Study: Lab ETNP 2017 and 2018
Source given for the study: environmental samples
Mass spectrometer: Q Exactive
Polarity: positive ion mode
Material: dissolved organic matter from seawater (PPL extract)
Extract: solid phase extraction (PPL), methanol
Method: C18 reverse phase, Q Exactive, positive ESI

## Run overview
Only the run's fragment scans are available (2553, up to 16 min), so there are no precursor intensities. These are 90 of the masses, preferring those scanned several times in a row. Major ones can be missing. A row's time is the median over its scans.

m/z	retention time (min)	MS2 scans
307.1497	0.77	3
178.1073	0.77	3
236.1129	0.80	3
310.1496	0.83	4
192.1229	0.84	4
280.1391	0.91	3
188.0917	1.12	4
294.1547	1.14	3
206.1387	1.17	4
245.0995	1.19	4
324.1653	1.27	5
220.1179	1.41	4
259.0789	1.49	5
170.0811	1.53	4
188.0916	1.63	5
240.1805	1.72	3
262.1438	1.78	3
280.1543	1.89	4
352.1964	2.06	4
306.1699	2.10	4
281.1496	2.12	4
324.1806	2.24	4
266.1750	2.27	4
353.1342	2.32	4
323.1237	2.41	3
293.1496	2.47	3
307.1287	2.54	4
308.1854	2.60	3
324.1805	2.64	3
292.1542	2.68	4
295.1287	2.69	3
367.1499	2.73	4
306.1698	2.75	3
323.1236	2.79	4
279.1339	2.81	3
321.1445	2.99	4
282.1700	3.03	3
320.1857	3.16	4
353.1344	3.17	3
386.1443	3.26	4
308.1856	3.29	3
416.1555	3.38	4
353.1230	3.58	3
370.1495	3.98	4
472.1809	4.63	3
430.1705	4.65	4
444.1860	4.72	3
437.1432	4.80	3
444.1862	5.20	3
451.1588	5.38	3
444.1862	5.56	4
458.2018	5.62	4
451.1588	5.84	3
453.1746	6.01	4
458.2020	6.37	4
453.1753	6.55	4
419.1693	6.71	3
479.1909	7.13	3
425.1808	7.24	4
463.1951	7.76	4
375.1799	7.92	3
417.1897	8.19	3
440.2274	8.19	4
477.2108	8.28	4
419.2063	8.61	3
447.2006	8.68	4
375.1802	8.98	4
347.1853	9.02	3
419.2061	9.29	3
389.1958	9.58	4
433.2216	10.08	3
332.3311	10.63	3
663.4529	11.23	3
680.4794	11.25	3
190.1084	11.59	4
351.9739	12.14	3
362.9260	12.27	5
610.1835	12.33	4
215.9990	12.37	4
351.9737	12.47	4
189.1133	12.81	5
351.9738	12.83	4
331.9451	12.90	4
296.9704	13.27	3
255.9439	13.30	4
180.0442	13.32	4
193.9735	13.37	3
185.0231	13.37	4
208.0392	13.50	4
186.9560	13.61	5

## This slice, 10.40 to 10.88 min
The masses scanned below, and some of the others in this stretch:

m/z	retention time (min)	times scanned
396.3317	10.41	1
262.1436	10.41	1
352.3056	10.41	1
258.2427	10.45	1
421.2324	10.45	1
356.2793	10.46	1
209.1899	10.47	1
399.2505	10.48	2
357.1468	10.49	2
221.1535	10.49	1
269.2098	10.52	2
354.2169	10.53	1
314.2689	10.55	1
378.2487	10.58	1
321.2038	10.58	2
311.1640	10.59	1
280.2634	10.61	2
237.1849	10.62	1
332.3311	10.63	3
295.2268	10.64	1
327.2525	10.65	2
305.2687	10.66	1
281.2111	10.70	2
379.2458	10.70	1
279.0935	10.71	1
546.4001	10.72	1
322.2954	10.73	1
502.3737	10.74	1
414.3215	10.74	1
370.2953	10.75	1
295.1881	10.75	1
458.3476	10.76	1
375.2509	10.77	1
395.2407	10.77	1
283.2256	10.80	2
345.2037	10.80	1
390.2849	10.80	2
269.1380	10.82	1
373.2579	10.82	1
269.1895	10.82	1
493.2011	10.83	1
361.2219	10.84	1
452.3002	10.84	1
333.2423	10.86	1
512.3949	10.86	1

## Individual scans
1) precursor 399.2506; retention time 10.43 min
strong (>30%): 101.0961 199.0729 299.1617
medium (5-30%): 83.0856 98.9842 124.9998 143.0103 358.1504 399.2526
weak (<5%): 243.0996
[M+H]+ of Tri(butoxyethyl)phosphate (C18H39O7P); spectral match. CCCCOCCOP(=O)(OCCOCCCC)OCCOCCCC.
Peak assignments:
399.2526 = precursor
299.1617 = C12H28O6P+ (piece *OP(=O)(OCCOCCCC)OCCOCCCC)
243.0996 = C8H20O6P+
199.0729 = C6H16O5P+
143.0103 = C2H8O5P+
124.9998 = C2H6O4P+
101.0961 = C6H13O+ (piece *CCOCCCC)
98.9842 = H4O4P+
83.0856 = C6H11+

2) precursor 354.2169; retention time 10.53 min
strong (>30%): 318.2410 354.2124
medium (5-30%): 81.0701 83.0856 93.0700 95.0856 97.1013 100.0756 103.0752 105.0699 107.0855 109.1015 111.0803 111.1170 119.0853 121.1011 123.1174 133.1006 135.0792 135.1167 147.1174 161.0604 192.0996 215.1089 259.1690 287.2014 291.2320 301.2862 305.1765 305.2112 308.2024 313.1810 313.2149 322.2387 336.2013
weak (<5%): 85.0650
Losses from the precursor: HCl to 318.2410. Low-mass fragments fit 135.1167 C10H15+, 121.1011 C9H13+, 119.0853 C9H11+, 111.1170 C8H15+, 111.0803 C7H11O+, 109.1015 C8H13+, 107.0855 C8H11+, 105.0699 C8H9+, 103.0752 C5H11O2+, 100.0756 C5H10NO+, 97.1013 C7H13+, 95.0856 C7H11+, 93.0700 C7H9+, 83.0856 C6H11+, 81.0701 C6H9+.

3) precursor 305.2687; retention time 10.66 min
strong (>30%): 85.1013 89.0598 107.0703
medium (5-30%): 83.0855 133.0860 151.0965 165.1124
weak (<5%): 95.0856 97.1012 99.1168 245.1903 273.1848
Tentatively 2-[2-(2-undecoxyethoxy)ethoxy]ethanol, CCCCCCCCCCCOCCOCCOCCO or a related isomer (C17H36O4, [M+H]+). Class: Organooxygen compounds.
Peak assignments:
165.1124 = C7H17O4+
151.0965 = C6H15O4+
107.0703 = C4H11O3+
85.1013 = C6H13+
83.0855 = C6H11+

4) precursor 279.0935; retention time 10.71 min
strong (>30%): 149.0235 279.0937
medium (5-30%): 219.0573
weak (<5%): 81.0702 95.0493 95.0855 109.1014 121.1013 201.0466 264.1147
Ion formula probably C18H16OP+.

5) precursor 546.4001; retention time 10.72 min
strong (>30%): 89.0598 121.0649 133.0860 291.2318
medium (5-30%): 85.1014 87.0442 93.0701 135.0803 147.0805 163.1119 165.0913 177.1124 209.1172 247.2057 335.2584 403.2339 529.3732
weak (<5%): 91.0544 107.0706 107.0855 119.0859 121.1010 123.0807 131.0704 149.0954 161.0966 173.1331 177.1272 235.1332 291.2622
Tentatively CCCCCCCCCc1ccc(OCCOCCOCCOCCOCCOCCOCCO)cc1 or a related isomer (C29H52O8, [M+NH4]+). Class: Benzene and substituted derivatives.
Peak assignments:
529.3732 = C29H53O8+ (NH3 lost)
403.2339 = C20H35O8+
291.2318 = C19H31O2+
247.2057 = C17H27O+
209.1172 = C12H17O3+
165.0913 = C10H13O2+
163.1119 = C11H15O+
149.0954 = C10H13O+
147.0805 = C10H11O+
135.0803 = C9H11O+
121.0649 = C8H9O+
119.0859 = C9H11+
107.0855 = C8H11+
107.0706 = C4H11O3+
93.0701 = C7H9+
87.0442 = C4H7O2+
85.1014 = C6H13+
Structure candidates for C29H52O8 [M+NH4]+, most likely first:
CCCCCCCCCc1ccc(OCCOCCOCCOCCOCCOCCOCCO)cc1, p=0.22
CCCCCCC(C)(C)c1ccc(OCCOCCOCCOCCOCCOCCOCCO)cc1, p=0.18
none of these, p=0.60

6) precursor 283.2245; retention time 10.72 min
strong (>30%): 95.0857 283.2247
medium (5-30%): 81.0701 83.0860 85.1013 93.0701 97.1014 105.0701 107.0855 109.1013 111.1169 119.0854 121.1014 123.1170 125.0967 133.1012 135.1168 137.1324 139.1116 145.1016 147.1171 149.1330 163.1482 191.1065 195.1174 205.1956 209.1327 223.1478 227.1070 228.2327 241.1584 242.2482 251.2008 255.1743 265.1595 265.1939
Low-mass fragments fit 85.1013 C6H13+, 83.0860 C6H11+, 81.0701 C6H9+.

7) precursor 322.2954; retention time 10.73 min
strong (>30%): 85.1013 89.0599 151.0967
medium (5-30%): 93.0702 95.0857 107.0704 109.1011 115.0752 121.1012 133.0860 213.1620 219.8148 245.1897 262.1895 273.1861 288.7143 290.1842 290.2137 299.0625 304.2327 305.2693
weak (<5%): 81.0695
Comes out with scan 3, and together they fit one molecule, C17H36O4, as [M+H]+ there and [M+NH4]+ here. Tentatively 2-[2-(2-undecoxyethoxy)ethoxy]ethanol, CCCCCCCCCCCOCCOCCOCCO or a related isomer (C17H36O4, [M+NH4]+). Class: Organooxygen compounds.
Peak assignments:
305.2693 = C17H37O4+ (NH3 lost)
151.0967 = C6H15O4+
121.1012 = C9H13+
115.0752 = C6H11O2+
109.1011 = C8H13+
107.0704 = C4H11O3+
95.0857 = C7H11+
93.0702 = C7H9+
85.1013 = C6H13+
81.0695 = C6H9+

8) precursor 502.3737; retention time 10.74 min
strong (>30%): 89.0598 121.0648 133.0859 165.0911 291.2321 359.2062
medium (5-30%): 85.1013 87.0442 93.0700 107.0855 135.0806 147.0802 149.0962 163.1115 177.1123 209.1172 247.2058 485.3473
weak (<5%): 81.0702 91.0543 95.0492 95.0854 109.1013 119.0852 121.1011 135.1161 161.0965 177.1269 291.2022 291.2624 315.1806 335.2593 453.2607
C27H52NO7+; most likely C27H48O7 as [M+NH4]+. No structure assigned. Class: Benzene and substituted derivatives.
Peak assignments:
485.3473 = C27H49O7+ (NH3 lost)
359.2062 = C18H31O7+
247.2058 = C17H27O+
209.1172 = C12H17O3+
165.0911 = C10H13O2+
163.1115 = C11H15O+
149.0962 = C10H13O+
147.0802 = C10H11O+
135.0806 = C9H11O+
121.1011 = C9H13+
121.0648 = C8H9O+
107.0855 = C8H11+
93.0700 = C7H9+
87.0442 = C4H7O2+
85.1013 = C6H13+
Structure candidates for C27H48O7 [M+NH4]+, most likely first:
CCCCCCC(C)(C)c1ccc(OCCOCCOCCOCCOCCOCCO)cc1, p=0.21
CCCCCCCCCc1ccc(OCCOCCOCCOCCOCCOCCO)cc1, p=0.14
none of these, p=0.65

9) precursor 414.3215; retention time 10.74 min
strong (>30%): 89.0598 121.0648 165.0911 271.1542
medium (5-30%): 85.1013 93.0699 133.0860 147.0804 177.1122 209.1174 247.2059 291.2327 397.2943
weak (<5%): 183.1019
C23H44NO5+; most likely C23H40O5 as [M+NH4]+. No structure assigned.
Peak assignments:
397.2943 = C23H41O5+ (NH3 lost)
271.1542 = C14H23O5+
209.1174 = C12H17O3+
183.1019 = C10H15O3+
165.0911 = C10H13O2+
147.0804 = C10H11O+
121.0648 = C8H9O+
93.0699 = C7H9+
85.1013 = C6H13+

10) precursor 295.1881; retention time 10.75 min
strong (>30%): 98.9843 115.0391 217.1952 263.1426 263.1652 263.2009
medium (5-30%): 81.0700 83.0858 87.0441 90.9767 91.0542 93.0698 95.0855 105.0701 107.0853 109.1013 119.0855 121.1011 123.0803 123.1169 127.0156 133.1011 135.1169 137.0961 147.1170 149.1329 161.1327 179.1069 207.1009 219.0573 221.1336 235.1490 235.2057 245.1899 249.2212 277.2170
Ion formula probably C15H28NaO4+. This ion alone may not settle the call.
Peak assignments:
161.1327 = C12H17+
149.1329 = C11H17+
147.1170 = C11H15+
137.0961 = C9H13O+
135.1169 = C10H15+
133.1011 = C10H13+
123.1169 = C9H15+
123.0803 = C8H11O+
121.1011 = C9H13+
119.0855 = C9H11+
115.0391 = C5H7O3+
109.1013 = C8H13+
107.0853 = C8H11+
105.0701 = C8H9+
95.0855 = C7H11+
93.0698 = C7H9+
91.0542 = C7H7+
87.0441 = C4H7O2+
83.0858 = C6H11+
81.0700 = C6H9+

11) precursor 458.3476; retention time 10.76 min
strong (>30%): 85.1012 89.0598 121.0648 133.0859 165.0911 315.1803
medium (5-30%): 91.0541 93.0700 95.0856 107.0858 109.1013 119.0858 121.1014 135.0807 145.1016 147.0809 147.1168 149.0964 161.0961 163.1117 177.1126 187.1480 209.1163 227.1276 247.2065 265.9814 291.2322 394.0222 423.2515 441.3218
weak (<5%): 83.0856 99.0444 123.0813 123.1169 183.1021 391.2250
C25H48NO6+; most likely C25H44O6 as [M+NH4]+. No structure assigned. Class: Benzene and substituted derivatives.
Peak assignments:
441.3218 = C25H45O6+ (NH3 lost)
315.1803 = C16H27O6+
247.2065 = C17H27O+
227.1276 = C12H19O4+
209.1163 = C12H17O3+
187.1480 = C14H19+
183.1021 = C10H15O3+
165.0911 = C10H13O2+
163.1117 = C11H15O+
161.0961 = C11H13O+
149.0964 = C10H13O+
147.1168 = C11H15+
147.0809 = C10H11O+
145.1016 = C11H13+
135.0807 = C9H11O+
123.1169 = C9H15+
123.0813 = C8H11O+
121.1014 = C9H13+
121.0648 = C8H9O+
119.0858 = C9H11+
109.1013 = C8H13+
107.0858 = C8H11+
99.0444 = C5H7O2+
95.0856 = C7H11+
93.0700 = C7H9+
91.0541 = C7H7+
85.1012 = C6H13+
83.0856 = C6H11+
Structure candidates for C25H44O6 [M+NH4]+, most likely first:
CCCCCCC(C)(C)c1ccc(OCCOCCOCCOCCOCCO)cc1, p=0.28
CCCCCCCCCc1ccc(OCCOCCOCCOCCOCCO)cc1, p=0.14
none of these, p=0.58

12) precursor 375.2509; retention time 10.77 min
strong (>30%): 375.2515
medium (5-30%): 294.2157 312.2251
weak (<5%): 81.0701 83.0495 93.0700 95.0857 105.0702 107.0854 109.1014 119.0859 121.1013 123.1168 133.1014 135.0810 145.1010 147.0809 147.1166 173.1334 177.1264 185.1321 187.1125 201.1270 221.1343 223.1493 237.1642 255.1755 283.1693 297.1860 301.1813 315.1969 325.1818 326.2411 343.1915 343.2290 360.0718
Ion formula probably C21H36NaO4+. This ion alone may not settle the call.
Peak assignments:
375.2515 = precursor
237.1642 = C18H21+
201.1270 = C14H17O+
187.1125 = C13H15O+
185.1321 = C14H17+
177.1264 = C12H17O+
173.1334 = C13H17+
147.1166 = C11H15+
147.0809 = C10H11O+
145.1010 = C11H13+
135.0810 = C9H11O+
133.1014 = C10H13+
123.1168 = C9H15+
121.1013 = C9H13+
119.0859 = C9H11+
109.1014 = C8H13+
107.0854 = C8H11+
105.0702 = C8H9+
95.0857 = C7H11+
93.0700 = C7H9+
83.0495 = C5H7O+
81.0701 = C6H9+

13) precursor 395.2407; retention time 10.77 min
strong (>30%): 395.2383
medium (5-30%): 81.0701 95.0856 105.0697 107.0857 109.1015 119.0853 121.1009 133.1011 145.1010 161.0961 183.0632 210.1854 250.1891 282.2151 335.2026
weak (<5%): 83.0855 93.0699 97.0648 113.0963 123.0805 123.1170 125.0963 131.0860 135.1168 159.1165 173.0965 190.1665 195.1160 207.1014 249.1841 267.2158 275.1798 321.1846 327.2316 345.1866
C20H36NaO6+; most likely C20H36O6 as [M+Na]+. No structure assigned. This scan alone may not settle the call.
Peak assignments:
395.2383 = precursor
249.1841 = C16H25O2+
207.1014 = C12H15O3+
195.1160 = C15H15+
183.0632 = C7H12NaO4+
173.0965 = C12H13O+
161.0961 = C11H13O+
159.1165 = C12H15+
145.1010 = C11H13+
135.1168 = C10H15+
133.1011 = C10H13+
131.0860 = C10H11+
125.0963 = C8H13O+
123.1170 = C9H15+
123.0805 = C8H11O+
121.1009 = C9H13+
119.0853 = C9H11+
113.0963 = C7H13O+
109.1015 = C8H13+
107.0857 = C8H11+
105.0697 = C8H9+
97.0648 = C6H9O+
95.0856 = C7H11+
93.0699 = C7H9+
83.0855 = C6H11+
81.0701 = C6H9+

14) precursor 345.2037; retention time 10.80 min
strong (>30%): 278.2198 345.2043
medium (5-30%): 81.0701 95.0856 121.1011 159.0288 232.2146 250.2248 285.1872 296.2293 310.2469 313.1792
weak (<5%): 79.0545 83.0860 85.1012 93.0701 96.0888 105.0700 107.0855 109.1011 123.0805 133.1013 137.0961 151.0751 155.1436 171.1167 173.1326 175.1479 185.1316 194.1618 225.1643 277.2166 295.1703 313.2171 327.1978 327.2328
Ion formula probably C19H30NaO4+. This ion alone may not settle the call.

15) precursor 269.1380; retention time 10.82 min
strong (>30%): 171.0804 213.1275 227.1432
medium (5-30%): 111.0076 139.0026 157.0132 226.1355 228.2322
Ion formula C14H21O5+; adduct and structure open. This scan alone may not settle the call.

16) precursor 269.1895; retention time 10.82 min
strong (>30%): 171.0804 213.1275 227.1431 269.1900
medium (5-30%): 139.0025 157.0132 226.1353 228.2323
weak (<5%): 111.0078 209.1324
Ion formula C19H25O+; adduct and structure open.
Peak assignments:
269.1900 = precursor
227.1431 = C16H19O+ (C3H6 lost)
213.1275 = C15H17O+ (C4H8 lost)
171.0804 = C12H11O+ (C7H14 lost)

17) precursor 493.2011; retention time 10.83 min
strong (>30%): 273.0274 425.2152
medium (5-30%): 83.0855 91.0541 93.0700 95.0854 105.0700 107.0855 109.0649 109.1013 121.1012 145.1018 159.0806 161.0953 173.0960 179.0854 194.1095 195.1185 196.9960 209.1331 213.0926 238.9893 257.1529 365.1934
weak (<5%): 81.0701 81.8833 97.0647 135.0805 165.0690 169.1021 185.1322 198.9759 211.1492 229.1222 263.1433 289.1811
Low-mass fragments fit 121.1012 C9H13+, 109.1013 C8H13+, 109.0649 C7H9O+, 107.0855 C8H11+, 105.0700 C8H9+, 95.0854 C7H11+, 93.0700 C7H9+, 91.0541 C7H7+, 83.0855 C6H11+.

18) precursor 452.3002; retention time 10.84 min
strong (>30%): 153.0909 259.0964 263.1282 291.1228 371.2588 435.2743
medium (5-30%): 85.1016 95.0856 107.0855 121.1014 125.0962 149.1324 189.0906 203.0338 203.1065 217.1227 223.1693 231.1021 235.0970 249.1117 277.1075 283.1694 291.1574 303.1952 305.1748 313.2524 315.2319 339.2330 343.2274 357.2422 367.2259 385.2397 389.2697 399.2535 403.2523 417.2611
C25H42NO6+; most likely C25H38O6 as [M+NH4]+. No structure assigned.
Peak assignments:
435.2743 = C25H39O6+ (NH3 lost)
399.2535 = C25H35O4+ (2 H2O + NH3 lost)
389.2697 = C24H37O4+ (CH5NO2 lost)
371.2588 = C24H35O3+
367.2259 = C24H31O3+
357.2422 = C23H33O3+
343.2274 = C22H31O3+
339.2330 = C23H31O2+
315.2319 = C21H31O2+
313.2524 = C22H33O+
305.1748 = C18H25O4+
303.1952 = C19H27O3+
263.1282 = C15H19O4+
249.1117 = C14H17O4+
235.0970 = C13H15O4+
231.1021 = C14H15O3+
223.1693 = C14H23O2+
217.1227 = C14H17O2+
203.1065 = C13H15O2+
203.0338 = C11H7O4+
189.0906 = C12H13O2+
153.0909 = C9H13O2+
149.1324 = C11H17+
125.0962 = C8H13O+
121.1014 = C9H13+
107.0855 = C8H11+
95.0856 = C7H11+
85.1016 = C6H13+

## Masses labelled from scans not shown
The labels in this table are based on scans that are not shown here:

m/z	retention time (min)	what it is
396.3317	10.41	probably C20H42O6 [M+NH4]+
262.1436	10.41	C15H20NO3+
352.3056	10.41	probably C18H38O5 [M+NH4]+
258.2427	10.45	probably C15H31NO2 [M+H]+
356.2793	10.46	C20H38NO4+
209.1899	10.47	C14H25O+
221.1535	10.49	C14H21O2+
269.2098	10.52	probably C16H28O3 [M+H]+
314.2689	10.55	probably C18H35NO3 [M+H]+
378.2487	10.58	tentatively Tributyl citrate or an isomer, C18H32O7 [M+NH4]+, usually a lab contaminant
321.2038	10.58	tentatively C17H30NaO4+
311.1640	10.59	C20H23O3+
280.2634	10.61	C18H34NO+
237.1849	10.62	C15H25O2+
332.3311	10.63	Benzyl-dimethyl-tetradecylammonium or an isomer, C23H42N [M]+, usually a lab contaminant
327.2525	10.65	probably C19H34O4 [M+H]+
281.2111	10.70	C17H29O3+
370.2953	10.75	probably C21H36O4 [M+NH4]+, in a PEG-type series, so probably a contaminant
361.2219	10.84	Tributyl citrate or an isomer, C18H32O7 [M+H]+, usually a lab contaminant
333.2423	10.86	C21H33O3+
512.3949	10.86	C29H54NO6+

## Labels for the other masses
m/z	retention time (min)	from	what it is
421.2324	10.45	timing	probably [M+Na]+ of the molecule that gives 399.2505 (putatively Tri(butoxyethyl)phosphate), usually a lab contaminant
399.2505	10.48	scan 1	putatively Tri(butoxyethyl)phosphate, C18H39O7P [M+H]+, usually a lab contaminant
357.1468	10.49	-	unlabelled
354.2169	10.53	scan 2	unlabelled
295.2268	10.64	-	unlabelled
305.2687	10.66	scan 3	tentatively 2-[2-(2-undecoxyethoxy)ethoxy]ethanol or an isomer, C17H36O4 [M+H]+, usually a lab contaminant
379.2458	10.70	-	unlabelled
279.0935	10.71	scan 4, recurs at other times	tentatively C18H16OP+ (perhaps background, or a peak's tail)
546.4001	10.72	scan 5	tentatively CCCCCCCCCc1ccc(OCCOCCOCCOCCOCCOCCOCCO)cc1 or an isomer, C29H52O8 [M+NH4]+, usually a lab contaminant
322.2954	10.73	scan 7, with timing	probably [M+NH4]+ of the molecule that gives 305.2687 (tentatively 2-[2-(2-undecoxyethoxy)ethoxy]ethanol or an isomer), usually a lab contaminant
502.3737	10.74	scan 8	probably C27H48O7 [M+NH4]+, in a PEG-type series, so probably a contaminant
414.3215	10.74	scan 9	probably C23H40O5 [M+NH4]+, in a PEG-type series, so probably a contaminant
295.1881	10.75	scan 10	tentatively C15H28NaO4+
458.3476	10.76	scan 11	probably C25H44O6 [M+NH4]+, in a PEG-type series, so probably a contaminant
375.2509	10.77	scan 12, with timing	probably [M+Na]+ of the molecule that gives 370.2953 (C21H36O4), in a PEG-type series, so probably a contaminant
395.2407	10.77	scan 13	probably C20H36O6 [M+Na]+
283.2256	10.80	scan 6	unlabelled
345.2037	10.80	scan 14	tentatively C19H30NaO4+
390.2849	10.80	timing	probably [M+NH4]+ of the molecule that gives 395.2407 (C20H36O6)
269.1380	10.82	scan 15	probably C14H21O5+
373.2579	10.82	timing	probably [M+H]+ of the molecule that gives 395.2407 (C20H36O6)
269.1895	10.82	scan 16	C19H25O+
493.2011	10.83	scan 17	unlabelled
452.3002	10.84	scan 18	probably C25H38O6 [M+NH4]+

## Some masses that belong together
- At 10.48 min, 2 masses probably come from one molecule, putatively Tri(butoxyethyl)phosphate (C18H39O7P), usually a lab contaminant: 399.2505 [M+H]+ and 421.2324 [M+Na]+.
- At 10.66 min, 2 masses probably come from one molecule, tentatively 2-[2-(2-undecoxyethoxy)ethoxy]ethanol or an isomer (C17H36O4), usually a lab contaminant: 305.2687 [M+H]+ and 322.2954 [M+NH4]+.
- At 10.75 min, 2 masses probably come from one molecule, C21H36O4, in a PEG-type series, so probably a contaminant: 370.2953 [M+NH4]+ and 375.2509 [M+Na]+.
- At 10.77 min, 3 masses probably come from one molecule, C20H36O6: 395.2407 [M+Na]+, 373.2579 [M+H]+ and 390.2849 [M+NH4]+.